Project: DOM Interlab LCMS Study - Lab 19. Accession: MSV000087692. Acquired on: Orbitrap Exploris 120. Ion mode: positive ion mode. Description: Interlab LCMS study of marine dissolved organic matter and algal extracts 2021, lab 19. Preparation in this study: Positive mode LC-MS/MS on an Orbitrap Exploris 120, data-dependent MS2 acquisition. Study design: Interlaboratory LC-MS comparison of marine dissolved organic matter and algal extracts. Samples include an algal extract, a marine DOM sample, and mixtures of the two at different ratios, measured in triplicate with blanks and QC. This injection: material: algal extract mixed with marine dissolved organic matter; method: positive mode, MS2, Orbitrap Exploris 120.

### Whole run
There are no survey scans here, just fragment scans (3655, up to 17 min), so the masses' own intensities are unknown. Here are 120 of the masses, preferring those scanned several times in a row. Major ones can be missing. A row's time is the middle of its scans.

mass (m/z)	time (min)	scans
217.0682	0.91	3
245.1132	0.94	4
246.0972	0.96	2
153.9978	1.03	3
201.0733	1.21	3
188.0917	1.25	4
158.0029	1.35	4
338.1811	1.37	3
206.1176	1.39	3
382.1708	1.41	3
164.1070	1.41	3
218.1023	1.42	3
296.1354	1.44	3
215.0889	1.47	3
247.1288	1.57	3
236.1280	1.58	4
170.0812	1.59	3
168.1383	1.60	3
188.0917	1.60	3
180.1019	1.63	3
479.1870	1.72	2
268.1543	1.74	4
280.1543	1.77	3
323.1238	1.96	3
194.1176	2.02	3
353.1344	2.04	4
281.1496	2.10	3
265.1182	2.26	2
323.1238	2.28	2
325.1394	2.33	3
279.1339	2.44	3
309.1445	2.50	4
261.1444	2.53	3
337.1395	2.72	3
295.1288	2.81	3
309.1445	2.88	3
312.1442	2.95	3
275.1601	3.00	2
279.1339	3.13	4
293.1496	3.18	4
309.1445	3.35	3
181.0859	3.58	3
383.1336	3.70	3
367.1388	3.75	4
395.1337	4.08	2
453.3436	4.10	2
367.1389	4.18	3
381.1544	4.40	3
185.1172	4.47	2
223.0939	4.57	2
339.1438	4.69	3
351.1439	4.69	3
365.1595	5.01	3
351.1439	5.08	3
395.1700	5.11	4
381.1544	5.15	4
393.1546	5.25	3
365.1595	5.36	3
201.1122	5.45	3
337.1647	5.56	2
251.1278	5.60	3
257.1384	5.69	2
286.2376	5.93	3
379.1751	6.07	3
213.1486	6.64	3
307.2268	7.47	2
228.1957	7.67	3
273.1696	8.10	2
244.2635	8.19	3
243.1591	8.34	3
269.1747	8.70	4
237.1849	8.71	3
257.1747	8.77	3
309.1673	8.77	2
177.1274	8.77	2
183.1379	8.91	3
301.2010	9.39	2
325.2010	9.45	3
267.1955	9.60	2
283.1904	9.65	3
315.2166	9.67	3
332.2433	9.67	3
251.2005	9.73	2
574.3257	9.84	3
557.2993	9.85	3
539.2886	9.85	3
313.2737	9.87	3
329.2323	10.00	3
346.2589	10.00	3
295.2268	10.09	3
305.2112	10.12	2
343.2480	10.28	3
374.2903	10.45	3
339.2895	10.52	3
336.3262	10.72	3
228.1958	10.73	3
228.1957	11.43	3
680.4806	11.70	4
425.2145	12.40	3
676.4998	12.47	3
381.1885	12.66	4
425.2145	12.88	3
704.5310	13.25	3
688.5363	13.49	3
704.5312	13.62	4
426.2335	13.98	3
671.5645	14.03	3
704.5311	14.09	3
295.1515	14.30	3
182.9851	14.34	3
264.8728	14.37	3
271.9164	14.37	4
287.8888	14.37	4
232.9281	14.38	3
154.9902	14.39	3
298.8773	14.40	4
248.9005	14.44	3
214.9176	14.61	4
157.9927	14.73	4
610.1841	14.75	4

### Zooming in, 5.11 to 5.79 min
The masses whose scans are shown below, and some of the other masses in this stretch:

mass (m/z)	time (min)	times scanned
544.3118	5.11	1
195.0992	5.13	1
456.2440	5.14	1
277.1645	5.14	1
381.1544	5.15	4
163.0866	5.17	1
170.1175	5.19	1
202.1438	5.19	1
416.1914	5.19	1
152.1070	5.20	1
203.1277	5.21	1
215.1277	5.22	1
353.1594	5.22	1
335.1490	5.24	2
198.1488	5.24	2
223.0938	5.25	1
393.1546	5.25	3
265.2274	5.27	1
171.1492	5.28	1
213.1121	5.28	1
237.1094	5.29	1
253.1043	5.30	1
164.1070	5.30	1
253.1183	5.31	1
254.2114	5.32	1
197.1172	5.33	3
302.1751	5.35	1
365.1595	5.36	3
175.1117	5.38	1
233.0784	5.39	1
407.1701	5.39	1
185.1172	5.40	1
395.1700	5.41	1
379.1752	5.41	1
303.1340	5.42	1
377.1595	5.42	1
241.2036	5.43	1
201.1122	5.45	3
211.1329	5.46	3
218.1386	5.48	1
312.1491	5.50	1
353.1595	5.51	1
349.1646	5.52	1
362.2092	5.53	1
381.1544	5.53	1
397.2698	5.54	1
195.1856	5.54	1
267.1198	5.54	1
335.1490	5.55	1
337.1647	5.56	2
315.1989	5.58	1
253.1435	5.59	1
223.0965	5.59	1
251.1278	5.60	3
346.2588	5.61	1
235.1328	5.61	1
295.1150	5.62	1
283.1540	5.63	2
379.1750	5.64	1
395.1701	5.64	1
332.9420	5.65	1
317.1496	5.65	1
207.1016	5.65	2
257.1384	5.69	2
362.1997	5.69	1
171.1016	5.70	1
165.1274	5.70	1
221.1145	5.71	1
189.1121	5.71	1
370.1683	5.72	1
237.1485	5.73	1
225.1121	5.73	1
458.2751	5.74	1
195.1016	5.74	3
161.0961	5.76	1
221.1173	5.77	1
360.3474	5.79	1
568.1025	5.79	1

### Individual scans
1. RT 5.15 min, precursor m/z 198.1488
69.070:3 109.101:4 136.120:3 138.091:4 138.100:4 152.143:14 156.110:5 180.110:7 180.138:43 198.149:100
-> Composition C11H20NO2+; not identified further. Estimated probability 0.98.
Peak formulas, by exact mass: m/z 69.070 C5H9+ (C6H11NO2 lost); m/z 109.101 C8H13+ (C3H7NO2 lost); m/z 138.091 C8H12NO+ (C3H8O lost); m/z 152.143 C10H18N+ (CH2O2 lost); m/z 180.138 C11H18NO+ (H2O lost); m/z 198.149 C11H20NO2+ precursor

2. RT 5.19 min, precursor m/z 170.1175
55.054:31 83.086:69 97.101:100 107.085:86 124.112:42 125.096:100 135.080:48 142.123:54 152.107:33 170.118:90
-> Composition C9H16NO2+; not identified further. Possibly formed in the source. Estimated probability 1.00.
Peak formulas, by exact mass: m/z 55.054 C4H7+ (C5H9NO2 lost); m/z 83.086 C6H11+ (C3H5NO2 lost); m/z 97.101 C7H13+ (C2H3NO2 lost); m/z 107.085 C8H11+ (CH5NO2 lost); m/z 124.112 C8H14N+ (CH2O2 lost); m/z 125.096 C8H13O+ (CH3NO lost); m/z 135.080 C9H11O+ (H2O + NH3 lost); m/z 142.123 C8H16NO+ (CO lost); m/z 152.107 C9H14NO+ (H2O lost); m/z 170.118 C9H16NO2+ precursor

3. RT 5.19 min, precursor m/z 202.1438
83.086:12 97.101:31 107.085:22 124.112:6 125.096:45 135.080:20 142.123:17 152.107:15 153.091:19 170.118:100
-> Composition C10H20NO3+; not identified further. Estimated probability 1.00. Class: Fatty Acyls.
Peak formulas, by exact mass: m/z 83.086 C6H11+ (C4H9NO3 lost); m/z 97.101 C7H13+ (C3H7NO3 lost); m/z 107.085 C8H11+; m/z 124.112 C8H14N+ (C2H6O3 lost); m/z 125.096 C8H13O+ (C2H7NO2 lost); m/z 135.080 C9H11O+; m/z 142.123 C8H16NO+ (C2H4O2 lost); m/z 152.107 C9H14NO+; m/z 153.091 C9H13O2+; m/z 170.118 C9H16NO2+ (CH4O lost)

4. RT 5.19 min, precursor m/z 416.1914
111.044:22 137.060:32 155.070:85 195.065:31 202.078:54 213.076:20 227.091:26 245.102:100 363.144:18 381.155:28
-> Composition C19H30NO9+; not identified further. Estimated probability 1.00.
Peak formulas, by exact mass: m/z 111.044 C6H7O2+; m/z 137.060 C8H9O2+; m/z 155.070 C8H11O3+; m/z 195.065 C10H11O4+; m/z 213.076 C10H13O5+; m/z 227.091 C11H15O5+ (C8H15NO4 lost); m/z 245.102 C11H17O6+ (C8H13NO3 lost); m/z 363.144 C19H23O7+ (2 H2O + NH3 lost); m/z 381.155 C19H25O8+ (H2O + NH3 lost)

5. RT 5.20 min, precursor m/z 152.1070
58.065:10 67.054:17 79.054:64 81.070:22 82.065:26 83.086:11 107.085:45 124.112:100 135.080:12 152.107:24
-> Composition C9H14NO+; not identified further. Possibly formed in the source. Estimated probability 0.99.
Peak formulas, by exact mass: m/z 58.065 C3H8N+ (C6H6O lost); m/z 67.054 C5H7+ (C4H7NO lost); m/z 79.054 C6H7+ (C3H7NO lost); m/z 81.070 C6H9+ (C3H5NO lost); m/z 82.065 C5H8N+ (C4H6O lost); m/z 83.086 C6H11+ (C3H3NO lost); m/z 107.085 C8H11+ (CH3NO lost); m/z 124.112 C8H14N+ (CO lost); m/z 135.080 C9H11O+ (NH3 lost); m/z 152.107 C9H14NO+ precursor

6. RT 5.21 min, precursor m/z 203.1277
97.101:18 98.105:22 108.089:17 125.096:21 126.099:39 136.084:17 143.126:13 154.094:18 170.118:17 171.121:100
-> Composition C10H19O4+; not identified further. Some main peaks are unassigned, so the spectrum may be mixed.

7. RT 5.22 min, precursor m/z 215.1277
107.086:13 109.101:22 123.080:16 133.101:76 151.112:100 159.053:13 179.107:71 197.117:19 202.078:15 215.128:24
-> A weak lead: FA 11:2;O2, C11H18O4, [M+H]+. Estimated probability 0.58.
Peak formulas, by exact mass: m/z 107.086 C8H11+ (C3H8O4 lost); m/z 109.101 C8H13+ (C3H6O4 lost); m/z 133.101 C10H13+; m/z 151.112 C10H15O+ (CH2O2 + H2O lost); m/z 179.107 C11H15O2+ (2 H2O lost); m/z 197.117 C11H17O3+ (H2O lost); m/z 215.128 C11H19O4+ precursor

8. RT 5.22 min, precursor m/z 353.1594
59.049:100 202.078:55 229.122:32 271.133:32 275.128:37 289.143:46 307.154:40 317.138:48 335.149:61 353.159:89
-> C18H25O7+; most likely C18H24O7 as [M+H]+. No structure assigned. Estimated probability 0.88.
Peak formulas, by exact mass: m/z 59.049 C3H7O+; m/z 229.122 C15H17O2+ (C3H8O5 lost); m/z 271.133 C17H19O3+; m/z 275.128 C16H19O4+ (C2H6O3 lost); m/z 289.143 C17H21O4+ (CH2O2 + H2O lost); m/z 307.154 C17H23O5+ (CH2O2 lost); m/z 317.138 C18H21O5+ (2 H2O lost); m/z 335.149 C18H23O6+ (H2O lost); m/z 353.159 C18H25O7+ precursor
Structure candidates for C18H24O7 [M+H]+, most likely first: CC1C(=O)OC2CC34C5CC(C(C)(C)C)C3C(O)OC4(C(=O)O5)C21O 7%; C=C(C)C1C2OC(=O)C1C1(O)C3OC3C3(CCC(C)(O)O3)C1(C)C2O 3%; something else 90%

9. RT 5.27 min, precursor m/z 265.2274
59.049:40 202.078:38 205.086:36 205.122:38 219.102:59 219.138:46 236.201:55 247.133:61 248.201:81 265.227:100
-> Best ion formula, uncertain: C16H29N2O+.

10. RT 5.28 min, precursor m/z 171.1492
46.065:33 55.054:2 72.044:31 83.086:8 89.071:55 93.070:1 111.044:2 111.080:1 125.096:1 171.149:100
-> [M+H]+ of C9H18N2O: 3-Cyclohexyl-1,1-dimethylurea, CN(C)C(=O)NC1CCCCC1. Estimated probability 0.92. Class: Organic carbonic acids and derivatives.
Peak formulas, by exact mass: m/z 46.065 C2H8N+ (C7H11NO lost); m/z 55.054 C4H7+ (C5H12N2O lost); m/z 72.044 C3H6NO+ (C6H13N lost); m/z 83.086 C6H11+ from *C1CCCCC1; m/z 89.071 C3H9N2O+ (C6H10 lost); m/z 171.149 C9H19N2O+ precursor
Structure candidates for C9H18N2O [M+H]+, most likely first: 3-Cyclohexyl-1,1-dimethylurea, CN(C)C(=O)NC1CCCCC1 92%; something else 8%

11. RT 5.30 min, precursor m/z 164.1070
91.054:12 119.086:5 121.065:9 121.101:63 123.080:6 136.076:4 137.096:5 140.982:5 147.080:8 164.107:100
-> Composition C10H14NO+; not identified further. Estimated probability 1.00. Class: Benzene and substituted derivatives.
Peak formulas, by exact mass: m/z 91.054 C7H7+ (C3H7NO lost); m/z 119.086 C9H11+ (CH3NO lost); m/z 121.065 C8H9O+ (C2H5N lost); m/z 136.076 C8H10NO+ (C2H4 lost); m/z 147.080 C10H11O+ (NH3 lost); m/z 164.107 C10H14NO+ precursor

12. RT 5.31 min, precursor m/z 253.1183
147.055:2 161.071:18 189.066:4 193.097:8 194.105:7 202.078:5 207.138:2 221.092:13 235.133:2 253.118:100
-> C12H17N2O4+; most likely C12H16N2O4 as [M+H]+. No structure assigned. Estimated probability 0.96.
Peak formulas, by exact mass: m/z 147.055 C8H7N2O+ (C4H10O3 lost); m/z 161.071 C9H9N2O+ (C3H8O3 lost); m/z 189.066 C10H9N2O2+; m/z 193.097 C10H13N2O2+ (C2H4O2 lost); m/z 194.105 C10H14N2O2+•; m/z 221.092 C11H13N2O3+ (CH4O lost); m/z 253.118 C12H17N2O4+ precursor
Structure candidates for C12H16N2O4 [M+H]+, most likely first: methyl 3-[5-(3-methoxy-3-oxopropyl)pyrazin-2-yl]propanoate, COC(=O)CCc1cnc(CCC(=O)OC)cn1 11%; something else 89%

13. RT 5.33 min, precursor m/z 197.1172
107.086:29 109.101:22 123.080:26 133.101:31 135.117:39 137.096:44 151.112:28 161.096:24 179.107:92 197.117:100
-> Tentatively Loliolide, CC1(C)CC(O)CC2(C)OC(=O)C=C12 (C11H16O3, [M+H]+). Estimated probability 0.56. Class: Benzofurans.
Peak formulas, by exact mass: m/z 107.086 C8H11+ (C3H6O3 lost); m/z 109.101 C8H13+ (C3H4O3 lost); m/z 133.101 C10H13+ (CH2O2 + H2O lost); m/z 135.117 C10H15+ (CH2O3 lost); m/z 151.112 C10H15O+ (CH2O2 lost); m/z 161.096 C11H13O+ (2 H2O lost); m/z 179.107 C11H15O2+ (H2O lost); m/z 197.117 C11H17O3+ precursor
Structure candidates for C11H16O3 [M+H]+, most likely first: Loliolide, CC1(C)CC(O)CC2(C)OC(=O)C=C12 56%; something else 44%

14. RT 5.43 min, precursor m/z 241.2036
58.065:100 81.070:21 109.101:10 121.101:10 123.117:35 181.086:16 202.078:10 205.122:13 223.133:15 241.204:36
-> Low-mass fragments fit 58.065 C3H8N+. No confident formula. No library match.

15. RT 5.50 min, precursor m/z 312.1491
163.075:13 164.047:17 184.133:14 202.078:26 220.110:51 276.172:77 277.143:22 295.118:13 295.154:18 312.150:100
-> Precursor loses HCl to 276.172. No confident formula. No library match.

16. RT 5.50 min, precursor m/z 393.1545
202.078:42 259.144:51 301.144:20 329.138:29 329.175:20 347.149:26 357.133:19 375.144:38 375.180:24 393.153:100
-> Composition C20H25O8+; not identified further. Estimated probability 0.99.
Peak formulas, by exact mass: m/z 301.144 C18H21O4+ (C2H4O4 lost); m/z 329.138 C19H21O5+ (CH2O2 + H2O lost); m/z 347.149 C19H23O6+ (CH2O2 lost); m/z 357.133 C20H21O6+ (2 H2O lost); m/z 375.144 C20H23O7+ (H2O lost); m/z 393.153 C20H25O8+ precursor

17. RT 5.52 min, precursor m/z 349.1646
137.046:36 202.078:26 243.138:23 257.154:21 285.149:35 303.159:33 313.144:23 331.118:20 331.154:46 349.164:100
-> C19H25O6+; most likely C19H24O6 as [M+H]+. No structure assigned. Estimated probability 0.87.
Peak formulas, by exact mass: m/z 243.138 C16H19O2+ (C3H6O4 lost); m/z 257.154 C17H21O2+ (C2H4O4 lost); m/z 285.149 C18H21O3+ (CH2O2 + H2O lost); m/z 303.159 C18H23O4+ (CH2O2 lost); m/z 313.144 C19H21O4+ (2 H2O lost); m/z 331.154 C19H23O5+ (H2O lost); m/z 349.164 C19H25O6+ precursor

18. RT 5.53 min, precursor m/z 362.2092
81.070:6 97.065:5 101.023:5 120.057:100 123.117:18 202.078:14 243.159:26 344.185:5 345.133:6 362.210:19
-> Low-mass fragments fit 123.117 C9H15+, 81.070 C6H9+. Tentative formulas, best first: C17H33NO5P+ 0.29. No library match.

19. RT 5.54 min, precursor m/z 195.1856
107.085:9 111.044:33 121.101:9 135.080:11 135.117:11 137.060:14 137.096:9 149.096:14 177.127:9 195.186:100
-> Low-mass fragments fit 135.117 C10H15+, 107.085 C8H11+. No confident formula. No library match.

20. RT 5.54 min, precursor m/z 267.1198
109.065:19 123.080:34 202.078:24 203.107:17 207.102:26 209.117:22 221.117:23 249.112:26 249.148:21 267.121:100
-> Best ion formula, uncertain: C12H20NaO5+. This ion alone may not settle the call. Estimated probability 0.85.
Peak formulas, by exact mass: m/z 109.065 C7H9O+ (C5H11NaO4 lost); m/z 207.102 C12H15O3+; m/z 209.117 C12H17O3+; m/z 267.121 C12H20NaO5+ precursor

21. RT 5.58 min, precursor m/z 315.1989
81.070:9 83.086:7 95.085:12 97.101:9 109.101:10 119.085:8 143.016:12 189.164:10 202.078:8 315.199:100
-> Low-mass fragments fit 109.101 C8H13+, 97.101 C7H13+, 95.085 C7H11+, 83.086 C6H11+, 81.070 C6H9+. Tentative formulas, best first: C17H31O3S+ 0.36. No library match.

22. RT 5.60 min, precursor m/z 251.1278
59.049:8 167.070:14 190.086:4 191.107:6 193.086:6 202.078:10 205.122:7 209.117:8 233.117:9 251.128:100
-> C14H19O4+; most likely C14H18O4 as [M+H]+. No structure assigned. Estimated probability 0.75.
Peak formulas, by exact mass: m/z 59.049 C3H7O+ (C11H12O3 lost); m/z 167.070 C9H11O3+ (C5H8O lost); m/z 191.107 C12H15O2+ (C2H4O2 lost); m/z 193.086 C11H13O3+ (C3H6O lost); m/z 205.122 C13H17O2+ (CH2O2 lost); m/z 209.117 C12H17O3+ (C2H2O lost); m/z 233.117 C14H17O3+ (H2O lost); m/z 251.128 C14H19O4+ precursor

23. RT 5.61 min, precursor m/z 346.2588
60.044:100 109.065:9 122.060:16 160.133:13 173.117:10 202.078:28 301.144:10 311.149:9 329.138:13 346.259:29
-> Best ion formula, uncertain: C18H36NO5+. Estimated probability 0.60.
Peak formulas, by exact mass: m/z 60.044 C2H6NO+; m/z 109.065 C7H9O+; m/z 122.060 C7H8NO+; m/z 160.133 C8H18NO2+ (C10H18O3 lost); m/z 173.117 C9H17O3+ (C9H19NO2 lost); m/z 346.259 C18H36NO5+ precursor

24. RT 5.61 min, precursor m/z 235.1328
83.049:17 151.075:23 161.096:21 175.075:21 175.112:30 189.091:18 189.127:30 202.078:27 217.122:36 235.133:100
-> Composition C14H19O3+; not identified further. Estimated probability 1.00.
Peak formulas, by exact mass: m/z 83.049 C5H7O+ (C9H12O2 lost); m/z 151.075 C9H11O2+ (C5H8O lost); m/z 161.096 C11H13O+ (C3H6O2 lost); m/z 175.075 C11H11O2+ (C3H8O lost); m/z 175.112 C12H15O+ (C2H4O2 lost); m/z 189.091 C12H13O2+ (C2H6O lost); m/z 189.127 C13H17O+ (CH2O2 lost); m/z 217.122 C14H17O2+ (H2O lost); m/z 235.133 C14H19O3+ precursor

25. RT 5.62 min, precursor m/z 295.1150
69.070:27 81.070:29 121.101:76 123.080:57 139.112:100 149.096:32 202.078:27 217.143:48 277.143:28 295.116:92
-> Composition C13H20NaO6+; not identified further. This ion alone may not settle the call. Estimated probability 0.98.
Peak formulas, by exact mass: m/z 69.070 C5H9+; m/z 81.070 C6H9+; m/z 139.112 C9H15O+ (C4H5NaO5 lost); m/z 149.096 C10H13O+ (C3H7NaO5 lost); m/z 295.116 C13H20NaO6+ precursor

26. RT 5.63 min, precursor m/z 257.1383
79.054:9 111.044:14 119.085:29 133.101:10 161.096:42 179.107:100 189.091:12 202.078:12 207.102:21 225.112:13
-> C13H21O5+; most likely C13H20O5 as [M+H]+. No structure assigned. Estimated probability 0.96.
Peak formulas, by exact mass: m/z 79.054 C6H7+ (C7H14O5 lost); m/z 111.044 C6H7O2+ (C7H14O3 lost); m/z 119.085 C9H11+ (C4H10O5 lost); m/z 133.101 C10H13+ (C3H8O5 lost); m/z 161.096 C11H13O+; m/z 179.107 C11H15O2+ (C2H6O3 lost); m/z 189.091 C12H13O2+; m/z 207.102 C12H15O3+; m/z 225.112 C12H17O4+ (CH4O lost)

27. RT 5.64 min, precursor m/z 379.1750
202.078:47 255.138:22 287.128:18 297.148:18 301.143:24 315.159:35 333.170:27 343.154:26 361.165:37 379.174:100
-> C20H27O7+; most likely C20H26O7 as [M+H]+. No structure assigned. Estimated probability 0.90.
Peak formulas, by exact mass: m/z 255.138 C17H19O2+ (C3H8O5 lost); m/z 287.128 C17H19O4+ (C3H8O3 lost); m/z 297.148 C19H21O3+; m/z 301.143 C18H21O4+ (C2H6O3 lost); m/z 315.159 C19H23O4+ (CH2O2 + H2O lost); m/z 333.170 C19H25O5+ (CH2O2 lost); m/z 343.154 C20H23O5+ (2 H2O lost); m/z 361.165 C20H25O6+ (H2O lost); m/z 379.174 C20H27O7+ precursor

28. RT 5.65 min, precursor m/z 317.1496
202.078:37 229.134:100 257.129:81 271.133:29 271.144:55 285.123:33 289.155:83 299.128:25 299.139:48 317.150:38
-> Composition C17H21N2O4+; not identified further. Estimated probability 0.99.
Peak formulas, by exact mass: m/z 229.134 C14H17N2O+ (C3H4O3 lost); m/z 257.129 C15H17N2O2+ (C2H4O2 lost); m/z 271.144 C16H19N2O2+ (CH2O2 lost); m/z 285.123 C16H17N2O3+ (CH4O lost); m/z 289.155 C16H21N2O3+ (CO lost); m/z 299.139 C17H19N2O3+ (H2O lost); m/z 317.150 C17H21N2O4+ precursor

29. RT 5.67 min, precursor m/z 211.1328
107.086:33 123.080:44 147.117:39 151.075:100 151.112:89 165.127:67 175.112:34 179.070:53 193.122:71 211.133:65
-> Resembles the [M+H]+ spectrum of Methyl jasmonate (CCC=CCC1C(=O)CCC1CC(=O)OC, m/z 225.1485); the precursor differs by -CH2. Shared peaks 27, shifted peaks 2. So [M+H]+ of C12H18O3. The formula is firmer than the structure.
Peak formulas, by exact mass: m/z 107.086 C8H11+ (C4H8O3 lost); m/z 147.117 C11H15+ (CH2O2 + H2O lost); m/z 151.075 C9H11O2+ (C3H8O lost); m/z 151.112 C10H15O+ (C2H4O2 lost); m/z 165.127 C11H17O+ (CH2O2 lost); m/z 175.112 C12H15O+ (2 H2O lost); m/z 193.122 C12H17O2+ (H2O lost); m/z 211.133 C12H19O3+ precursor

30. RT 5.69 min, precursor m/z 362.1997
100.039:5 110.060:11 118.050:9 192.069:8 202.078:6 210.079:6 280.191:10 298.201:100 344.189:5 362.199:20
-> Formula C17H31NO5S ([M+H]+), rings plus double bonds: 3. No structure assigned.
Peak formulas, by exact mass: m/z 100.039 C4H6NO2+; m/z 110.060 C6H8NO+; m/z 118.050 C4H8NO3+; m/z 192.069 C7H14NO3S+ (C10H18O2 lost); m/z 210.079 C7H16NO4S+ (C10H16O lost); m/z 280.191 C16H26NO3+; m/z 298.201 C16H28NO4+ (CH4OS lost); m/z 344.189 C17H30NO4S+ (H2O lost); m/z 362.199 C17H32NO5S+ precursor

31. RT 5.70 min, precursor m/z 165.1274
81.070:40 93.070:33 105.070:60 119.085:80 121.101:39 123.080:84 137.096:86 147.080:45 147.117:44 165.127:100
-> Composition C11H17O+; not identified further. Estimated probability 1.00.
Peak formulas, by exact mass: m/z 81.070 C6H9+ (C5H8O lost); m/z 93.070 C7H9+ (C4H8O lost); m/z 105.070 C8H9+ (C3H8O lost); m/z 119.085 C9H11+ (C2H6O lost); m/z 147.117 C11H15+ (H2O lost); m/z 165.127 C11H17O+ precursor

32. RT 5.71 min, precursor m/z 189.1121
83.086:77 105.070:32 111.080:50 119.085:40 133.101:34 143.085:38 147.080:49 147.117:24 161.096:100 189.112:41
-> Composition C9H17O4+; not identified further. This ion alone may not settle the call.

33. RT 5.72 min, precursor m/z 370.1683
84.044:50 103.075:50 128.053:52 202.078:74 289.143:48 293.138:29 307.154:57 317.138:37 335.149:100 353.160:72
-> Low-mass fragments fit 103.075 C5H11O2+, 84.044 C4H6NO+. No confident formula. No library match.

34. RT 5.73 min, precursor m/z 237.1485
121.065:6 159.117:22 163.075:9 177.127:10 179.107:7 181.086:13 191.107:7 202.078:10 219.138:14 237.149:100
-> Composition C14H21O3+; not identified further. Estimated probability 1.00.
Peak formulas, by exact mass: m/z 121.065 C8H9O+ (C6H12O2 lost); m/z 159.117 C12H15+ (C2H6O3 lost); m/z 163.075 C10H11O2+ (C4H10O lost); m/z 177.127 C12H17O+ (C2H4O2 lost); m/z 179.107 C11H15O2+ (C3H6O lost); m/z 181.086 C10H13O3+ (C4H8 lost); m/z 191.107 C12H15O2+ (C2H6O lost); m/z 219.138 C14H19O2+ (H2O lost); m/z 237.149 C14H21O3+ precursor

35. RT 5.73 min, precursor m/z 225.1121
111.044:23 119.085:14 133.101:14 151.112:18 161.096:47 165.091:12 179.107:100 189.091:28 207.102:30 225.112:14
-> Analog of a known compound (CC(C(=O)O)=C1CCC2(C)CCC(O)C(C)C2C1=O); mass difference -42.0470, -C3H6. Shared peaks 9, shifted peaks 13. Ion C12H17O4+, neutral C12H16O4. The link is tentative.
Peak formulas, by exact mass: m/z 119.085 C9H11+ (C3H6O4 lost); m/z 133.101 C10H13+ (C2H4O4 lost); m/z 151.112 C10H15O+ (C2H2O3 lost); m/z 161.096 C11H13O+ (CH2O2 + H2O lost); m/z 165.091 C10H13O2+ (C2H4O2 lost); m/z 179.107 C11H15O2+ (CH2O2 lost); m/z 189.091 C12H13O2+ (2 H2O lost); m/z 207.102 C12H15O3+ (H2O lost); m/z 225.112 C12H17O4+ precursor

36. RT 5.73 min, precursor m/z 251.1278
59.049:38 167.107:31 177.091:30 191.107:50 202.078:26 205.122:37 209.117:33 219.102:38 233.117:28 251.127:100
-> Composition C14H19O4+; not identified further. Estimated probability 1.00.
Peak formulas, by exact mass: m/z 59.049 C3H7O+ (C11H12O3 lost); m/z 167.107 C10H15O2+ (C4H4O2 lost); m/z 177.091 C11H13O2+ (C3H6O2 lost); m/z 191.107 C12H15O2+ (C2H4O2 lost); m/z 205.122 C13H17O2+ (CH2O2 lost); m/z 209.117 C12H17O3+ (C2H2O lost); m/z 219.102 C13H15O3+ (CH4O lost); m/z 233.117 C14H17O3+ (H2O lost); m/z 251.127 C14H19O4+ precursor

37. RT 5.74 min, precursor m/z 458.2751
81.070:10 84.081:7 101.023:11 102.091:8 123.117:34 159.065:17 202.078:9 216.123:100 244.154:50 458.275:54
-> Tentatively CCCOC(=O)CCC(=O)OC1CC(C)(C)N(CCOC(=O)CCC(=O)OC)C(C)(C)C1 (C23H39NO8, [M+H]+). Estimated probability 0.64. Class: Carboxylic acids and derivatives.
Peak formulas, by exact mass: m/z 81.070 C6H9+; m/z 84.081 C5H10N+; m/z 101.023 C4H5O3+; m/z 102.091 C5H12NO+; m/z 123.117 C9H15+; m/z 159.065 C7H11O4+; m/z 216.123 C10H18NO4+; m/z 244.154 C12H22NO4+; m/z 458.275 C23H40NO8+ precursor
Structure candidates for C23H39NO8 [M+H]+, most likely first: CCCOC(=O)CCC(=O)OC1CC(C)(C)N(CCOC(=O)CCC(=O)OC)C(C)(C)C1 64%; something else 36%

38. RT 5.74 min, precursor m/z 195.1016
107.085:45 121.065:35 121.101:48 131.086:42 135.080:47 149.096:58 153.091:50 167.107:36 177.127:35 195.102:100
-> Composition C11H15O3+; not identified further. Estimated probability 1.00.
Peak formulas, by exact mass: m/z 107.085 C8H11+ (C3H4O3 lost); m/z 121.065 C8H9O+ (C3H6O2 lost); m/z 131.086 C10H11+ (CH2O2 + H2O lost); m/z 135.080 C9H11O+ (C2H4O2 lost); m/z 149.096 C10H13O+ (CH2O2 lost); m/z 153.091 C9H13O2+ (C2H2O lost); m/z 167.107 C10H15O2+ (CO lost); m/z 195.102 C11H15O3+ precursor

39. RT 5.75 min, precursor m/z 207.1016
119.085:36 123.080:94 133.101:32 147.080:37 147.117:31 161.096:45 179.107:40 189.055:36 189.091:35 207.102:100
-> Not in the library, but it fragments like 1,2-Dihydro-alpha-santonin (CC1=C2C3OC(=O)C(C)C3CCC2(C)CCC1=O) offset by -42.0470 = -C3H6. 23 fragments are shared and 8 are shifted. Ion C12H15O3+, neutral C12H14O3. Treat the relationship as a lead only.
Peak formulas, by exact mass: m/z 119.085 C9H11+ (C3H4O3 lost); m/z 133.101 C10H13+ (C2H2O3 lost); m/z 147.080 C10H11O+ (C2H4O2 lost); m/z 161.096 C11H13O+ (CH2O2 lost); m/z 179.107 C11H15O2+ (CO lost); m/z 189.091 C12H13O2+ (H2O lost); m/z 207.102 C12H15O3+ precursor

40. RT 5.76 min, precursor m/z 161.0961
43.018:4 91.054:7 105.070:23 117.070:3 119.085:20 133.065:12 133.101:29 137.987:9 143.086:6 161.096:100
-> Composition C11H13O+; not identified further. Estimated probability 1.00.
Peak formulas, by exact mass: m/z 43.018 C2H3O+ (C9H10 lost); m/z 91.054 C7H7+ (C4H6O lost); m/z 105.070 C8H9+ (C3H4O lost); m/z 117.070 C9H9+ (C2H4O lost); m/z 119.085 C9H11+ (C2H2O lost); m/z 133.065 C9H9O+ (C2H4 lost); m/z 133.101 C10H13+ (CO lost); m/z 143.086 C11H11+ (H2O lost); m/z 161.096 C11H13O+ precursor

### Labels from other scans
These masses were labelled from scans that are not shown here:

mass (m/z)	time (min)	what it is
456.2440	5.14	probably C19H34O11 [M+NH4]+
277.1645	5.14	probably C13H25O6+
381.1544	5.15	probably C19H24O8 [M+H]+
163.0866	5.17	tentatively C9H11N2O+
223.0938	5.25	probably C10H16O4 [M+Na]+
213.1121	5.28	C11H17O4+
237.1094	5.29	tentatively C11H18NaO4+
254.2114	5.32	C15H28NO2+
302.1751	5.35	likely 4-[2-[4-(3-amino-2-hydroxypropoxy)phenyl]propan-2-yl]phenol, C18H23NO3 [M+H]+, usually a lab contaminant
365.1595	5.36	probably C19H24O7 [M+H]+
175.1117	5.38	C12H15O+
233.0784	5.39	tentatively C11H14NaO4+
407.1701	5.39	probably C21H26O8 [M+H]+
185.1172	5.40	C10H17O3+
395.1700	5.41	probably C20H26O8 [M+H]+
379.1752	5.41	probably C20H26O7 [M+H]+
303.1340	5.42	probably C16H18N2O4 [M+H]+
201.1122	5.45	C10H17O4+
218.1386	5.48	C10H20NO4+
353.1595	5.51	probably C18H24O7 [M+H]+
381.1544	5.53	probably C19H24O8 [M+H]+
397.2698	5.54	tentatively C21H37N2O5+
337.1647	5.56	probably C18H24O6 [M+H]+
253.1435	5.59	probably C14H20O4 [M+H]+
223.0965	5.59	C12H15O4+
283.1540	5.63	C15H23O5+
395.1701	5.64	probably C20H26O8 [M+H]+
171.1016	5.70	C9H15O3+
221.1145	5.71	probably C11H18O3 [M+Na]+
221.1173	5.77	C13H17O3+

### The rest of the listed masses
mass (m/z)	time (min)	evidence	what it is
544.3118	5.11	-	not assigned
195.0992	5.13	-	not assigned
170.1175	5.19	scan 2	C9H16NO2+
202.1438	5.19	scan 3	C10H20NO3+
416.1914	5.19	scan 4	C19H30NO9+
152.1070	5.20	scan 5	C9H14NO+
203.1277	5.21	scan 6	probably C10H19O4+ (the spectrum may be mixed)
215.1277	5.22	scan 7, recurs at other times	tentatively FA 11:2;O2, C11H18O4 [M+H]+ (perhaps background, or a peak's tail)
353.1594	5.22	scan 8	probably C18H24O7 [M+H]+
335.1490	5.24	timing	probably [M+H-H2O]+ of the molecule that gives 353.1594 (C18H24O7)
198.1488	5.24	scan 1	C11H20NO2+
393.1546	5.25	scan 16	C20H25O8+
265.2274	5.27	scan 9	tentatively C16H29N2O+
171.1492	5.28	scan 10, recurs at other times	3-Cyclohexyl-1,1-dimethylurea, C9H18N2O [M+H]+ (perhaps background, or a peak's tail)
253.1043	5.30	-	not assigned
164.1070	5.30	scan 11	C10H14NO+
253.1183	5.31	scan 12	probably C12H16N2O4 [M+H]+
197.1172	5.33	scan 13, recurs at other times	tentatively Loliolide, C11H16O3 [M+H]+ (perhaps background, or a peak's tail)
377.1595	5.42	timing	probably [M+H-H2O]+ of the molecule that gives 395.1700 (C20H26O8)
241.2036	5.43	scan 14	not assigned
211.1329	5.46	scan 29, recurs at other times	probably C12H18O3 [M+H]+ (perhaps background, or a peak's tail)
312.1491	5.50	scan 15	not assigned
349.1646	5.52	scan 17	probably C19H24O6 [M+H]+
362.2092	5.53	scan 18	not assigned
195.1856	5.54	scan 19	not assigned
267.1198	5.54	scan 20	tentatively C12H20NaO5+
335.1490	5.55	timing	probably [M+H-H2O]+ of the molecule that gives 353.1595 (C18H24O7)
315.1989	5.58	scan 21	not assigned
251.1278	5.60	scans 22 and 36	probably C14H18O4 [M+H]+
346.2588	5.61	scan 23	tentatively C18H36NO5+
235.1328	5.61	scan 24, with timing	probably [M+H-H2O]+ of the molecule that gives 253.1435 (C14H20O4)
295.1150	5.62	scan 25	probably C13H20NaO6+
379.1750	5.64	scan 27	probably C20H26O7 [M+H]+
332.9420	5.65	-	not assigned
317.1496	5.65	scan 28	C17H21N2O4+
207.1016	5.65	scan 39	C12H15O3+
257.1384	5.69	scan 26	probably C13H20O5 [M+H]+
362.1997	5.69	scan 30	probably C17H31NO5S [M+H]+
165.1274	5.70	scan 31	C11H17O+
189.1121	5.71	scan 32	probably C9H17O4+
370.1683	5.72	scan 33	not assigned
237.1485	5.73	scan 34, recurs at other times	C14H21O3+ (perhaps background, or a peak's tail)
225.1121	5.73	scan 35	C12H17O4+
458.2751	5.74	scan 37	tentatively CCCOC(=O)CCC(=O)OC1CC(C)(C)N(CCOC(=O)CCC(=O)OC)C(C)(C)C1, C23H39NO8 [M+H]+, usually a lab contaminant
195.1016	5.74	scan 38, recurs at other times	C11H15O3+ (perhaps background, or a peak's tail)
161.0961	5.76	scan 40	C11H13O+
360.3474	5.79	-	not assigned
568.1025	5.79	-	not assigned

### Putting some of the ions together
- At 5.22 min, 2 masses probably come from one molecule, C18H24O7: 353.1594 [M+H]+ and 335.1490 [M+H-H2O]+.
- At 5.41 min, 2 masses probably come from one molecule, C20H26O8: 395.1700 [M+H]+ and 377.1595 [M+H-H2O]+.
- At 5.51 min, 2 masses probably come from one molecule, C18H24O7: 353.1595 [M+H]+ and 335.1490 [M+H-H2O]+.
- At 5.59 min, 2 masses probably come from one molecule, C14H20O4: 253.1435 [M+H]+ and 235.1328 [M+H-H2O]+.